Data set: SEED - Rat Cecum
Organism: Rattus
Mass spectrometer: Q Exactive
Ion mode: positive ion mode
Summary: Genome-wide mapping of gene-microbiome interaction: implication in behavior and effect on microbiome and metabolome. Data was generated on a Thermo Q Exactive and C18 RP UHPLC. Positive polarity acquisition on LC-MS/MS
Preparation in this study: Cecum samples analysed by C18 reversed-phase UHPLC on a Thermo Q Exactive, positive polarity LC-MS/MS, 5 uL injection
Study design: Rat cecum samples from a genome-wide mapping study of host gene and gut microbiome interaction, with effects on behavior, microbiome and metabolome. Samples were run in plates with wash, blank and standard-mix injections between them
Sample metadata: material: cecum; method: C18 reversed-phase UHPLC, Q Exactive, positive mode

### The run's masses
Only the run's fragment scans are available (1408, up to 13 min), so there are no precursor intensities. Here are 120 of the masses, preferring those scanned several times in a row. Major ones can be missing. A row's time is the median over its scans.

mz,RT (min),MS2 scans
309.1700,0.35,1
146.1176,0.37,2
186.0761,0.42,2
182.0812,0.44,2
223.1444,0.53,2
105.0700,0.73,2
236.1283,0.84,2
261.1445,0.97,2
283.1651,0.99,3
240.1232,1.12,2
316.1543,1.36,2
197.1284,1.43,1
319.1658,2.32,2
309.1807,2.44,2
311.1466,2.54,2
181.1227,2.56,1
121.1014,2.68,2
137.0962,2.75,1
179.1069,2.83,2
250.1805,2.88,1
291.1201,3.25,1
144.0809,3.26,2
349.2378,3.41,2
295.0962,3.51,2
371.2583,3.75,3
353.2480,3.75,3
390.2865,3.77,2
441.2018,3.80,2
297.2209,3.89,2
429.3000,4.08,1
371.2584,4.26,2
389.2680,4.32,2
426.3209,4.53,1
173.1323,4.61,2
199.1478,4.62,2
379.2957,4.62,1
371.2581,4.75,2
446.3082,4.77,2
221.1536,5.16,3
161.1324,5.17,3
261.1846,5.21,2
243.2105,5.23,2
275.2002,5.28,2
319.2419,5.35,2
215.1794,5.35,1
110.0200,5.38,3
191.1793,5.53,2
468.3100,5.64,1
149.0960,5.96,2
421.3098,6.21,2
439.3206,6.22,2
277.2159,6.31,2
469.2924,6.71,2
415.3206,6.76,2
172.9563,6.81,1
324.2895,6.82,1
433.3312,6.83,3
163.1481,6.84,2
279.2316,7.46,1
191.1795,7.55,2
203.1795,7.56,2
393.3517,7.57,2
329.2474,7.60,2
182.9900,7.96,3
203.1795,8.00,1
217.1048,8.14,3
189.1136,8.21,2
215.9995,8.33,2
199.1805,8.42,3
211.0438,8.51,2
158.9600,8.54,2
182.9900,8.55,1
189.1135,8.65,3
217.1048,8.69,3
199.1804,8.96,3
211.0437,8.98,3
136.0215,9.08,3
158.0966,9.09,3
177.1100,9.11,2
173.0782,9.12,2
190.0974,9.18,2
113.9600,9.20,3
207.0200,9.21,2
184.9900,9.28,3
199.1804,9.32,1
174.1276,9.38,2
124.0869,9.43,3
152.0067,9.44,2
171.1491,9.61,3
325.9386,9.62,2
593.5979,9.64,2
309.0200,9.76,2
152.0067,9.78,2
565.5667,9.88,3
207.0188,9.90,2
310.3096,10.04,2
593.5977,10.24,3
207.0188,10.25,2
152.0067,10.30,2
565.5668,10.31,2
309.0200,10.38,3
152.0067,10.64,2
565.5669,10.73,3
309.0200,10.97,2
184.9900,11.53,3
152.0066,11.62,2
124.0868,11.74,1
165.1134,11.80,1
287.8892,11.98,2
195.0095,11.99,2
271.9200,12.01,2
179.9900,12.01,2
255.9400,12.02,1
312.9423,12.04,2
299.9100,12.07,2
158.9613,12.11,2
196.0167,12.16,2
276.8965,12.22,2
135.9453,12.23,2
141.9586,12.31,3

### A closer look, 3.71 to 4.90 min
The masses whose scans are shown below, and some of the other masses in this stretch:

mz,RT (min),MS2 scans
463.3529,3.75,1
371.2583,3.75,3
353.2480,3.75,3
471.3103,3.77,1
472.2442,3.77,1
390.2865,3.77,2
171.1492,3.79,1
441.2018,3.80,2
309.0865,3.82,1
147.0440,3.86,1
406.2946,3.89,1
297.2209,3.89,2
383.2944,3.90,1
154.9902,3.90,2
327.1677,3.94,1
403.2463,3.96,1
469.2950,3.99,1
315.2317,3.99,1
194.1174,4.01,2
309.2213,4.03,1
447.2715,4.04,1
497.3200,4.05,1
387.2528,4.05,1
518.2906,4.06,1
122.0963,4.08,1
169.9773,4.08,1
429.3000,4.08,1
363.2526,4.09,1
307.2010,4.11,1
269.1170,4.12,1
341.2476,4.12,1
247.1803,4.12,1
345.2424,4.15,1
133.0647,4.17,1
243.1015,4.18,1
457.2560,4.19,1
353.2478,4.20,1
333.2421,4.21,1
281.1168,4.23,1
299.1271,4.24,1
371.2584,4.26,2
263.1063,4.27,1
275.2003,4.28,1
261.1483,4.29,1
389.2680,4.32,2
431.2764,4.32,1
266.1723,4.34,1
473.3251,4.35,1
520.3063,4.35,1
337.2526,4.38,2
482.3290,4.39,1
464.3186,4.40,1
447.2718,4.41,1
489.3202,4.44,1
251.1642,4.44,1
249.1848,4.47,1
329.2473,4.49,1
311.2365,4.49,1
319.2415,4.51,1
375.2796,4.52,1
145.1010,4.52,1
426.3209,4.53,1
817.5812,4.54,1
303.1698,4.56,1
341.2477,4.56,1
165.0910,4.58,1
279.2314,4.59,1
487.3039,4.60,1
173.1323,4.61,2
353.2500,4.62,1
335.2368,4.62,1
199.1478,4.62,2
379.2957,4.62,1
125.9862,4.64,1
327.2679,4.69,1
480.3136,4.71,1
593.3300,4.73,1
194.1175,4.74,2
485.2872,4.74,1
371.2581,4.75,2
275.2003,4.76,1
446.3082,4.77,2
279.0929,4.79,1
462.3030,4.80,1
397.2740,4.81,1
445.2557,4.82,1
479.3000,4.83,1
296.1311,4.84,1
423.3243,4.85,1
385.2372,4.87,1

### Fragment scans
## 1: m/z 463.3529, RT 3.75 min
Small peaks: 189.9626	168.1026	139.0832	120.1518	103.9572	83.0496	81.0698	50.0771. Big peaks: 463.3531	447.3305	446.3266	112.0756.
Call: Tentative composition C27H47N2O4+. Confidence 0.82.
Peaks:
  463.3531 C27H47N2O4+ precursor
  446.3266 C27H44NO4+ (NH3 lost)
  112.0756 C6H10NO+

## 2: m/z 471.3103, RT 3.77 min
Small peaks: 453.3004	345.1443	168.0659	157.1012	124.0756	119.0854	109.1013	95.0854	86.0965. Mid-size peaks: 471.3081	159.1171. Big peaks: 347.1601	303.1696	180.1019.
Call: Tentative composition C29H43O5+. This ion alone may not settle the call. Much of the strong signal is not assigned to this ion.

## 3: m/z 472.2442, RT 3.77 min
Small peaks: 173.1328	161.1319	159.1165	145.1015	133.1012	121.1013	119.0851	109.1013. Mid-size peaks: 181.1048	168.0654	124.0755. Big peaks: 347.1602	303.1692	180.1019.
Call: Low-mass fragments fit 168.0654 C8H10NO3+, 124.0755 C7H10NO+. Tentative formulas, best first: C25H34N3O6+, score 0.37.

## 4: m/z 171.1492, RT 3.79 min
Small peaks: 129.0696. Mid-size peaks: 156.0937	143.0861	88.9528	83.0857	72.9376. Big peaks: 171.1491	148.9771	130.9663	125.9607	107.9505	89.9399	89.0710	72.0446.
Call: Tentative composition C9H19N2O+. Much of the strong signal is not assigned to this ion.

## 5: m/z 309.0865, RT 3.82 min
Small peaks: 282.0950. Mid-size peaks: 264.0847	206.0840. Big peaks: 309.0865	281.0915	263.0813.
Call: [M+H]+ of C17H12N2O4, probably Flazin, O=C(O)c1cc2c([nH]c3ccccc32)c(-c2ccc(CO)o2)n1. Confidence 0.75.
Structure candidates for C17H12N2O4 [M+H]+, most likely first:
  0.75 Flazin, O=C(O)c1cc2c([nH]c3ccccc32)c(-c2ccc(CO)o2)n1
  0.25 other
Peaks:
  309.0865 C17H13N2O4+ precursor
  281.0915 C16H13N2O3+ (CO lost)
  263.0813 C16H11N2O2+ (CH2O2 lost)

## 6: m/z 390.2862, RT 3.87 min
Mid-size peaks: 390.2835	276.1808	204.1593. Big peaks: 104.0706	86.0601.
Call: Low-mass fragments fit 104.0706 C4H10NO2+, 86.0601 C4H8NO+. Tentative formulas, best first: C20H40NO6+, score 0.35.

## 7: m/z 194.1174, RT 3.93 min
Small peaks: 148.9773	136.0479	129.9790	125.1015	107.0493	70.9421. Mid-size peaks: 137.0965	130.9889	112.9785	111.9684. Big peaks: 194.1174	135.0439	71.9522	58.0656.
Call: Likely formula C11H16NO2 ([M]+, ion C11H16NO2+).

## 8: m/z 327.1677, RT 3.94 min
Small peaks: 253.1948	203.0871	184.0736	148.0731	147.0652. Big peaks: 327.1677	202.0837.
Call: Tentative composition C17H24N2NaO3+. Confidence 0.69.
Peaks:
  327.1677 C17H24N2NaO3+ precursor
  202.0837 C10H13NNaO2+
  148.0731 C7H11NNaO+

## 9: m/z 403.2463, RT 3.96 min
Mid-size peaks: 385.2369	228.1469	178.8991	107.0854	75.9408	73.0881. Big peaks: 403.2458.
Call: The ion is C24H35O5+. This scan alone may not settle the call.

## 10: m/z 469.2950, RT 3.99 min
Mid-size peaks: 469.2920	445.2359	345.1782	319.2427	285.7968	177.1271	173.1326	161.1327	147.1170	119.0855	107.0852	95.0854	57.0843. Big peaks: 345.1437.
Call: Low-mass fragments fit 173.1326 C13H17+, 161.1327 C12H17+, 147.1170 C11H15+, 119.0855 C9H11+, 107.0852 C8H11+, 95.0854 C7H11+.

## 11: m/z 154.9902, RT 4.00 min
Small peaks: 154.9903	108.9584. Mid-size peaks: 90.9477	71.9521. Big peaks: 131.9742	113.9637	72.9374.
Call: Likely inorganic or metal-containing ion. Confidence 0.80.

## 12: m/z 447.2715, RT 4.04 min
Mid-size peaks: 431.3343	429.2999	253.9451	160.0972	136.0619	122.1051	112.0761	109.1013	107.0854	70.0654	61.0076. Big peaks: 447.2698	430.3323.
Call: Tentative composition C24H40NaO6+. This scan alone may not settle the call. Much of the strong signal is not assigned to this ion.

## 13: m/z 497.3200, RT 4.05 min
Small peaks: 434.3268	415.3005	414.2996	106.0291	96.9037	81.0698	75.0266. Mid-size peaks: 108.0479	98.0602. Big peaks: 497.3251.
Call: Low-mass fragments fit 98.0602 C5H8NO+, 81.0698 C6H9+.

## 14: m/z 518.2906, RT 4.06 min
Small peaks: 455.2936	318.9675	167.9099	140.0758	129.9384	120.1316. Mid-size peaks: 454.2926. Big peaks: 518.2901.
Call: Tentative composition C27H45NNaO5S+. Confidence 0.71.
Peaks:
  518.2901 C27H45NNaO5S+ precursor
  454.2926 C26H41NNaO4+ (CH4OS lost)

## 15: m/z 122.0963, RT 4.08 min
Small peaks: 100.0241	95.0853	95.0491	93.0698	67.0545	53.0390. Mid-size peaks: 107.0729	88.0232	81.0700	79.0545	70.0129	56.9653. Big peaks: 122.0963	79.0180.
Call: The ion is C8H12N+.

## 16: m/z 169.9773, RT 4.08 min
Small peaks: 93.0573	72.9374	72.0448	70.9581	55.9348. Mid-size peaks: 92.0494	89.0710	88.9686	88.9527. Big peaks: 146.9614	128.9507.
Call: Likely inorganic or metal-containing ion. Confidence 0.80.

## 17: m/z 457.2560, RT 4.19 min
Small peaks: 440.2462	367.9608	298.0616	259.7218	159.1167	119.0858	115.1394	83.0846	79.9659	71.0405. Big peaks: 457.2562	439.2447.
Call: The ion is C25H38NaO6+. This scan alone may not settle the call. Confidence 0.93.
Peaks:
  457.2562 C25H38NaO6+ precursor
  439.2447 C25H36NaO5+ (H2O lost)
  159.1167 C12H15+
  119.0858 C9H11+

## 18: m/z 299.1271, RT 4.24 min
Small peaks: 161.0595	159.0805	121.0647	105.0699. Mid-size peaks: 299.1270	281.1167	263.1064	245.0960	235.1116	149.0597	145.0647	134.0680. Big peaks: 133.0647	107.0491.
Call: Enterolactone, C18H18O4, [M+H]+, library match (level 2). SMILES O=C1OCC(Cc2cccc(O)c2)C1Cc1cccc(O)c1 A positional isomer or stereoisomer could give the same spectrum. Compound class: Lignans, neolignans and related compounds / Furanoid lignans.
Peaks:
  299.1270 C18H19O4+ precursor
  281.1167 C18H17O3+ (H2O lost)
  263.1064 C18H15O2+ (2 H2O lost)
  245.0960 C18H13O+ (3 H2O lost)
  235.1116 C17H15O+ (CH2O2 + H2O lost)
  161.0595 C10H9O2+
  159.0805 C11H11O+
  149.0597 C9H9O2+
  145.0647 C10H9O+
  133.0647 C9H9O+
  121.0647 C8H9O+
  107.0491 C7H7O+ (*Cc1cccc(O)c1)
  105.0699 C8H9+

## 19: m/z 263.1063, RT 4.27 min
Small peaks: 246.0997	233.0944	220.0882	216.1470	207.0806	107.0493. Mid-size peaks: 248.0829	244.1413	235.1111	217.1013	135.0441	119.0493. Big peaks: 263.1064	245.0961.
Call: Elutes with scan 18, and the two masses fit one molecule, C18H18O4, as [M+H]+ there and [M+H-2H2O]+ here. The ion is then C18H15O2+.
Peaks:
  263.1064 C18H15O2+ precursor
  248.0829 C17H12O2+•
  245.0961 C18H13O+ (H2O lost)
  235.1111 C17H15O+ (CO lost)
  217.1013 C17H13+ (CH2O2 lost)
  207.0806 C15H11O+ (C3H4O lost)
  135.0441 C8H7O2+
  119.0493 C8H7O+
  107.0493 C7H7O+

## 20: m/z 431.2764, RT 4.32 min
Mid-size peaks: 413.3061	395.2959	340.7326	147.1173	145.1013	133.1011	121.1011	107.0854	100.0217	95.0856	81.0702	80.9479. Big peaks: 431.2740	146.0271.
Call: Low-mass fragments fit 147.1173 C11H15+, 145.1013 C11H13+, 133.1011 C10H13+, 121.1011 C9H13+, 107.0854 C8H11+, 95.0856 C7H11+, 81.0702 C6H9+.

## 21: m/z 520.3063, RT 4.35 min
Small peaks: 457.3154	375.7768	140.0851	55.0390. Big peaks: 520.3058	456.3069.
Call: Tentative composition C27H47NNaO5S+. This scan alone may not settle the call. Confidence 0.82.
Peaks:
  520.3058 C27H47NNaO5S+ precursor
  457.3154 C26H44NNaO4+•
  456.3069 C26H43NNaO4+ (CH4OS lost)

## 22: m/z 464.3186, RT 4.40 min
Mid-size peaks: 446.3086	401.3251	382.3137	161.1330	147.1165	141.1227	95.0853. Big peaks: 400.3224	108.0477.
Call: Tentative composition C27H46NO3S+. Confidence 0.75.
Structure candidates for C27H47NO4S [M+H-H2O]+, most likely first:
  0.17 CC(CCC(=O)NCCS(C)=O)C1CCC2C3C(O)CC4CC(O)CCC4(C)C3CCC12C
  0.12 CC(CCC(=O)NCCS(C)=O)C1CCC2C3CC(O)C4CC(O)CCC4(C)C3CCC12C (in silico)
  0.71 other
Peaks:
  446.3086 C27H44NO2S+ (H2O lost)
  400.3224 C26H42NO2+ (CH4OS lost)
  382.3137 C23H44NOS+ (C4H2O2 lost)
  161.1330 C12H17+
  147.1165 C11H15+
  108.0477 C3H10NOS+
  95.0853 C7H11+

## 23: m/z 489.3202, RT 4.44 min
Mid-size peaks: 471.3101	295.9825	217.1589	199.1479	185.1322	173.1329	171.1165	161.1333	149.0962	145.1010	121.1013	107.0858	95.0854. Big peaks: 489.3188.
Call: Tentative composition C29H45O6+. Confidence 0.87.
Structure candidates for C29H44O6 [M+H]+, most likely first:
  0.10 CC12CCC3C(C)(CCC(O)C3(C)C(=O)O)C1CCC1C2=CC(=O)C2C(C)(CO)C(O)CCC12C
  0.03 CC(=O)OC1CCC2(C)C(CCC3C2CC(=O)C2(C)C3CC3OC(O)(C4CC(C)CO4)C(C)C32)C1
  0.87 other
Peaks:
  489.3188 C29H45O6+ precursor
  471.3101 C29H43O5+ (H2O lost)
  217.1589 C15H21O+
  199.1479 C15H19+
  185.1322 C14H17+
  173.1329 C13H17+
  171.1165 C13H15+
  161.1333 C12H17+
  149.0962 C10H13O+
  145.1010 C11H13+
  121.1013 C9H13+
  107.0858 C8H11+
  95.0854 C7H11+

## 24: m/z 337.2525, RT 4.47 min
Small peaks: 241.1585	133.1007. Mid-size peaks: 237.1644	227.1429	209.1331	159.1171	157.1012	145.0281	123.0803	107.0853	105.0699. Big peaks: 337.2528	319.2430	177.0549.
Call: The ion is C24H33O+. This scan alone may not settle the call. Confidence 0.92.
Structure candidates for C24H32O [M+H]+, most likely first:
  0.07 CCCCCC1=CC2C3OC(c4ccccc43)C2C(CCCCC)=C1
  0.05 CCCCCC1=CC=C(CCCCC)C2C3OC(c4ccccc43)C12
  0.88 other
Peaks:
  337.2528 C24H33O+ precursor
  319.2430 C24H31+ (H2O lost)
  241.1585 C17H21O+ (C7H12 lost)
  237.1644 C18H21+
  227.1429 C16H19O+
  209.1331 C16H17+
  159.1171 C12H15+
  157.1012 C12H13+
  133.1007 C10H13+
  123.0803 C8H11O+
  107.0853 C8H11+
  105.0699 C8H9+

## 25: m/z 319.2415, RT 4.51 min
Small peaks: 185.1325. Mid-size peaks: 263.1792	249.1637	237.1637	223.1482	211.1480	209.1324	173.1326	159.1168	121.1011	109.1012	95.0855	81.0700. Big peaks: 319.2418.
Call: Tentative composition C24H31+. Confidence 0.77.
Peaks:
  319.2418 C24H31+ precursor
  263.1792 C20H23+ (C4H8 lost)
  249.1637 C19H21+ (C5H10 lost)
  237.1637 C18H21+ (C6H10 lost)
  223.1482 C17H19+ (C7H12 lost)
  211.1480 C16H19+
  209.1324 C16H17+
  185.1325 C14H17+
  173.1326 C13H17+
  159.1168 C12H15+
  121.1011 C9H13+
  109.1012 C8H13+
  95.0855 C7H11+
  81.0700 C6H9+

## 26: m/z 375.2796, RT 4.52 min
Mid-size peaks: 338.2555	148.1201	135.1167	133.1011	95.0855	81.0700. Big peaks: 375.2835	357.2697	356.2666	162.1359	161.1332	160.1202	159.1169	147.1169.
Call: Precursor loses H2O to 357.2697. Low-mass fragments fit 159.1169 C12H15+, 147.1169 C11H15+, 135.1167 C10H15+, 133.1011 C10H13+, 95.0855 C7H11+, 81.0700 C6H9+.

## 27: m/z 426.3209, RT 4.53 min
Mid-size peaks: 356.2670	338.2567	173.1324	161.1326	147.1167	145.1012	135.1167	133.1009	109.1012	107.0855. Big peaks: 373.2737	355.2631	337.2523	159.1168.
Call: [M+NH4]+ of C24H40O5, probably Muricholic acid, CC(CCC(=O)O)C1CCC2C3C(O)C(O)C4CC(O)CCC4(C)C3CCC12C. Confidence 0.73. Class: Steroids and steroid derivatives.
Structure candidates for C24H40O5 [M+NH4]+, most likely first:
  0.73 Muricholic acid, CC(CCC(=O)O)C1CCC2C3C(O)C(O)C4CC(O)CCC4(C)C3CCC12C
  0.05 CC(CCC(=O)O)C1CCC2C3C(O)CC4CC(O)CCC4(C)C3C(O)CC12C
  0.22 other
Peaks:
  373.2737 C24H37O3+ (2 H2O + NH3 lost)
  355.2631 C24H35O2+
  337.2523 C24H33O+
  173.1324 C13H17+
  161.1326 C12H17+
  159.1168 C12H15+
  147.1167 C11H15+
  145.1012 C11H13+
  135.1167 C10H15+
  133.1009 C10H13+
  109.1012 C8H13+
  107.0855 C8H11+

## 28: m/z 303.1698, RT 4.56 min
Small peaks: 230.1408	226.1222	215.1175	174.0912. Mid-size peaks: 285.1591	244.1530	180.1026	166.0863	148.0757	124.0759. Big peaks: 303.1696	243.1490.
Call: Tentatively CCC1=C(C)C(=O)NC1=Cc1[nH]c(C)c(CCC(=O)O)c1C or a related isomer (C17H22N2O3, [M+H]+). Confidence 0.52. Class: Tetrapyrroles and derivatives.
Structure candidates for C17H22N2O3 [M+H]+, most likely first:
  0.29 CCC1=C(C)C(=O)NC1=Cc1[nH]c(C)c(CCC(=O)O)c1C
  0.05 CCC1=C(CC)C(=Cc2[nH]cc(CCC(=O)O)c2C)NC1=O
  0.04 CCC1=C(C)C(=O)NC1=Cc1cc(C)c(CCCC(=O)O)[nH]1
  0.62 other
Peaks:
  303.1696 C17H23N2O3+ precursor
  285.1591 C17H21N2O2+ (H2O lost)
  243.1490 C15H19N2O+ (C2H4O2 lost)
  226.1222 C15H16NO+ (C2H7NO2 lost)
  180.1026 C10H14NO2+
  166.0863 C9H12NO2+
  148.0757 C9H10NO+
  124.0759 C7H10NO+

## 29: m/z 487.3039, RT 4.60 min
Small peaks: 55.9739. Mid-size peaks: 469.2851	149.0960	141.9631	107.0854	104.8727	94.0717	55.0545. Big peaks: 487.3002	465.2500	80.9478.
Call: Low-mass fragments fit 149.0960 C10H13O+, 107.0854 C8H11+, 55.0545 C4H7+.

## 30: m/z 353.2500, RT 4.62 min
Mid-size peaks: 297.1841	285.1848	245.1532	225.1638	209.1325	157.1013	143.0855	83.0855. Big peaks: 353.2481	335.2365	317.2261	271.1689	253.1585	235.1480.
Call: Tentative composition C24H33O2+. Confidence 0.80.
Peaks:
  353.2481 C24H33O2+ precursor
  335.2365 C24H31O+ (H2O lost)
  317.2261 C24H29+ (2 H2O lost)
  297.1841 C20H25O2+ (C4H8 lost)
  285.1848 C19H25O2+ (C5H8 lost)
  271.1689 C18H23O2+ (C6H10 lost)
  253.1585 C18H21O+
  245.1532 C16H21O2+
  235.1480 C18H19+
  225.1638 C17H21+
  209.1325 C16H17+
  157.1013 C12H13+
  143.0855 C11H11+
  83.0855 C6H11+

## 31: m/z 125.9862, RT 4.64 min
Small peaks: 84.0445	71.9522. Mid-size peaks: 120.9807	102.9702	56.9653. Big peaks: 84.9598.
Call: Reads as calcium adduct ion (CaC3H4NO2+). Confidence 0.65.

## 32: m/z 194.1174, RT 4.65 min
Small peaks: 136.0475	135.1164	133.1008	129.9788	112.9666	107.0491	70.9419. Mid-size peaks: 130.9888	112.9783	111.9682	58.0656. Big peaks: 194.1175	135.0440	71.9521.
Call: Likely formula C11H16NO2 ([M]+, ion C11H16NO2+).

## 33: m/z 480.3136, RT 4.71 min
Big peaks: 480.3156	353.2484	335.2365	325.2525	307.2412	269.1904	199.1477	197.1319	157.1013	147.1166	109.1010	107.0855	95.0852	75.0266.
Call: Likely formula C27H45NO4S ([M+H]+, ion C27H46NO4S+). Confidence 0.95. Class: Steroids and steroid derivatives.
Structure candidates for C27H45NO4S [M+H]+, most likely first:
  0.11 CSCCNC(=O)C=CC(C)C1CCC2C3C(O)C(O)C4CC(O)CCC4(C)C3CCC12C (in silico)
  0.04 CSCCNC(=O)CC=C(C)C1CCC2C3C(O)CC4CC(O)CCC4(C)C3CC(O)C12C (in silico)
  0.85 other
Peaks:
  480.3156 C27H46NO4S+ precursor
  353.2484 C24H33O2+
  335.2365 C24H31O+
  325.2525 C23H33O+
  269.1904 C19H25O+
  199.1477 C15H19+
  197.1319 C15H17+
  157.1013 C12H13+
  147.1166 C11H15+
  109.1010 C8H13+
  107.0855 C8H11+
  95.0852 C7H11+
  75.0266 C3H7S+

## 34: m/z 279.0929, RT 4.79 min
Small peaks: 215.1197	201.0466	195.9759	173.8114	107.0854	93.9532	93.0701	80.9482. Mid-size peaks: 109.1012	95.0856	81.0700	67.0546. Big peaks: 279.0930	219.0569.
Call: The ion is C18H16OP+.

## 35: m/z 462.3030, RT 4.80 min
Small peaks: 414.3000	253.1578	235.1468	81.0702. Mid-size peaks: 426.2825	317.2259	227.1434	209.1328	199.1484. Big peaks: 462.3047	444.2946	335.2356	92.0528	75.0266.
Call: Tentatively CSCCNC(=O)CCC(C)C1CCC2C3C(=O)CC4CC(O)CCC4(C)C3CC(O)C12C (C27H45NO4S, [M+H-H2O]+). Confidence 0.57.
Structure candidates for C27H45NO4S [M+H-H2O]+, most likely first:
  0.57 CSCCNC(=O)CCC(C)C1CCC2C3C(=O)CC4CC(O)CCC4(C)C3CC(O)C12C
  0.43 other
Peaks:
  462.3047 C27H44NO3S+ precursor
  444.2946 C27H42NO2S+ (H2O lost)
  426.2825 C27H40NOS+ (2 H2O lost)
  414.3000 C26H40NO3+ (CH4S lost)
  335.2356 C24H31O+
  317.2259 C24H29+
  253.1578 C18H21O+
  227.1434 C16H19O+
  209.1328 C16H17+
  199.1484 C15H19+
  92.0528 C3H10NS+
  75.0266 C3H7S+

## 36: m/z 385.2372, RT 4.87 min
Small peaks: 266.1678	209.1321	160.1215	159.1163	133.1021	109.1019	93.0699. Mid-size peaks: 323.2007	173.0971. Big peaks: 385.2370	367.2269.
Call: The ion is C24H33O4+. Confidence 0.98.
Structure candidates for C24H32O4 [M+H]+, most likely first:
  0.06 CC(=O)C1(CC(=O)O)CCC2C3C=C(C)C4=CC(=O)CCC4(C)C3CCC21C
  0.05 CC12CCC(=O)C=C1C=CC1C2CCC2(C)C1C1CCC1C2(O)CCC(=O)O
  0.05 CC12C(=CC(=O)C3CC31)C=CC1C2CCC2(C)C1CCC2(O)C1(C)OCCO1
  0.05 CC(CCC(=O)O)C1CCC2C3C=CC4=CC(=O)CCC4(C)C3CC(=O)C12C
  0.79 other
Peaks:
  385.2370 C24H33O4+ precursor
  367.2269 C24H31O3+ (H2O lost)
  323.2007 C22H27O2+ (C2H6O2 lost)
  209.1321 C16H17+
  159.1163 C12H15+
  133.1021 C10H13+
  109.1019 C8H13+
  93.0699 C7H9+

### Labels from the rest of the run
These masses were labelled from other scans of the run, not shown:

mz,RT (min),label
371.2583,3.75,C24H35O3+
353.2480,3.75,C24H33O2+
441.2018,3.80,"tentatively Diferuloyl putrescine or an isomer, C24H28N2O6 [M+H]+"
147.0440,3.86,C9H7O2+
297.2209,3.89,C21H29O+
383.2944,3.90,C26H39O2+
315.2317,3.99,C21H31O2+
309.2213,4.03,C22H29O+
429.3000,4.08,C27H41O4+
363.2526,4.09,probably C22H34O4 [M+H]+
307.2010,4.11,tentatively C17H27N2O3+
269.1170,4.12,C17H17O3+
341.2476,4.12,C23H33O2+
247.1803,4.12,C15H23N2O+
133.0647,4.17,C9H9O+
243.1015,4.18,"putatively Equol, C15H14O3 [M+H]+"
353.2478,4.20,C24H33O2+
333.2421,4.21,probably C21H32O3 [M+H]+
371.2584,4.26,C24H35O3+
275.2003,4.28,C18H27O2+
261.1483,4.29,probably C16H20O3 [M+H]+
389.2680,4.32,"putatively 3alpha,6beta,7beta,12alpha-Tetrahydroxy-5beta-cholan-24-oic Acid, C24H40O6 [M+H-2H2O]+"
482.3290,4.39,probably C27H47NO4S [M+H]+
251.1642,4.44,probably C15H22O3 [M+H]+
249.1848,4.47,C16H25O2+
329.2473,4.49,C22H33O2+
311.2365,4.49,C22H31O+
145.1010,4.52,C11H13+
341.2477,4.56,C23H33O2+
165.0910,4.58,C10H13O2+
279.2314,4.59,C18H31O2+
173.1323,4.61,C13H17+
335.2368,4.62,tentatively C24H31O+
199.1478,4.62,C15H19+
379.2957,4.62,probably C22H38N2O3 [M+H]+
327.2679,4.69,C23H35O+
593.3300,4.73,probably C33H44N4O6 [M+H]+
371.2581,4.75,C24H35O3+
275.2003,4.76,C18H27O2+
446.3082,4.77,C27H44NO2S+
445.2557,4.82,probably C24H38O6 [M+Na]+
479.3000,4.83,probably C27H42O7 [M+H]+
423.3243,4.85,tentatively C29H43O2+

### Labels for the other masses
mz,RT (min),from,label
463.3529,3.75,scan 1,tentatively C27H47N2O4+
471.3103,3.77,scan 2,tentatively C29H43O5+ (the spectrum may be mixed)
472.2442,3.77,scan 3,unknown
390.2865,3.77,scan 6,unknown
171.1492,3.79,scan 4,tentatively C9H19N2O+ (the spectrum may be mixed)
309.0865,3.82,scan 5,"likely Flazin, C17H12N2O4 [M+H]+"
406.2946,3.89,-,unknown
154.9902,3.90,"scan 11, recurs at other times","probably an inorganic or metal-containing ion (perhaps background, or a peak's tail)"
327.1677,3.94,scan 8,tentatively C17H24N2NaO3+
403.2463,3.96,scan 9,probably C24H35O5+
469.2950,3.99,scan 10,unknown
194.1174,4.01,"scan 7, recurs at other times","probably C11H16NO2 [M]+ (perhaps background, or a peak's tail)"
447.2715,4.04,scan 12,tentatively C24H40NaO6+ (the spectrum may be mixed)
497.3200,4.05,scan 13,unknown
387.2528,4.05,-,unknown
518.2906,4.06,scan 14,tentatively C27H45NNaO5S+
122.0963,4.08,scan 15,probably C8H12N+
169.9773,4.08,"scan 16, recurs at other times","probably an inorganic or metal-containing ion (perhaps background, or a peak's tail)"
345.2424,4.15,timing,probably [M+H-H2O]+ of the molecule that gives 363.2526 (C22H34O4)
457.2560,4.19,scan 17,probably C25H38NaO6+
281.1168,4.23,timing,probably [M+H-H2O]+ of the molecule that gives 299.1271 (putatively Enterolactone)
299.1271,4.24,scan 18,"putatively Enterolactone, C18H18O4 [M+H]+"
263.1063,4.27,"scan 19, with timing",probably [M+H-2H2O]+ of the molecule that gives 299.1271 (putatively Enterolactone)
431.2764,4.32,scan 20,unknown
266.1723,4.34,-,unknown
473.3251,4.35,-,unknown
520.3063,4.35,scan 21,tentatively C27H47NNaO5S+
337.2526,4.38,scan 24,probably C24H33O+
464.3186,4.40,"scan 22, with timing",probably [M+H-H2O]+ of the molecule that gives 482.3290 (C27H47NO4S)
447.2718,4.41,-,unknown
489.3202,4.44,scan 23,tentatively C29H45O6+
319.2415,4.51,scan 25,tentatively C24H31+
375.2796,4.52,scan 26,unknown
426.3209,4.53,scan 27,"likely Muricholic acid, C24H40O5 [M+NH4]+"
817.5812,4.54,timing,probably [2M+H]+ of the molecule that gives 426.3209 (likely Muricholic acid)
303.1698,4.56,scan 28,"tentatively CCC1=C(C)C(=O)NC1=Cc1[nH]c(C)c(CCC(=O)O)c1C or an isomer, C17H22N2O3 [M+H]+"
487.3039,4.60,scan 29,unknown
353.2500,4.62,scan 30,tentatively C24H33O2+
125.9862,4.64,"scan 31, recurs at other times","probably a calcium adduct ion (perhaps background, or a peak's tail)"
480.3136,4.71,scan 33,probably C27H45NO4S [M+H]+
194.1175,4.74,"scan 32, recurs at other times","probably C11H16NO2 [M]+ (perhaps background, or a peak's tail)"
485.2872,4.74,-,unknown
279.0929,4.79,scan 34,probably C18H16OP+
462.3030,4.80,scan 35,"tentatively CSCCNC(=O)CCC(C)C1CCC2C3C(=O)CC4CC(O)CCC4(C)C3CC(O)C12C, C27H45NO4S [M+H-H2O]+"
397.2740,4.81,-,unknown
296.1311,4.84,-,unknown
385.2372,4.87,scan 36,C24H33O4+

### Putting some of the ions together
- At 4.09 min, 2 masses probably come from one molecule, C22H34O4: 363.2526 [M+H]+ and 345.2424 [M+H-H2O]+.
- At 4.24 min, 3 masses probably come from one molecule, putatively Enterolactone (C18H18O4): 299.1271 [M+H]+, 281.1168 [M+H-H2O]+ and 263.1063 [M+H-2H2O]+.
- At 4.39 min, 2 masses probably come from one molecule, C27H47NO4S: 482.3290 [M+H]+ and 464.3186 [M+H-H2O]+.
- At 4.53 min, 2 masses probably come from one molecule, likely Muricholic acid (C24H40O5): 426.3209 [M+NH4]+ and 817.5812 [2M+H]+.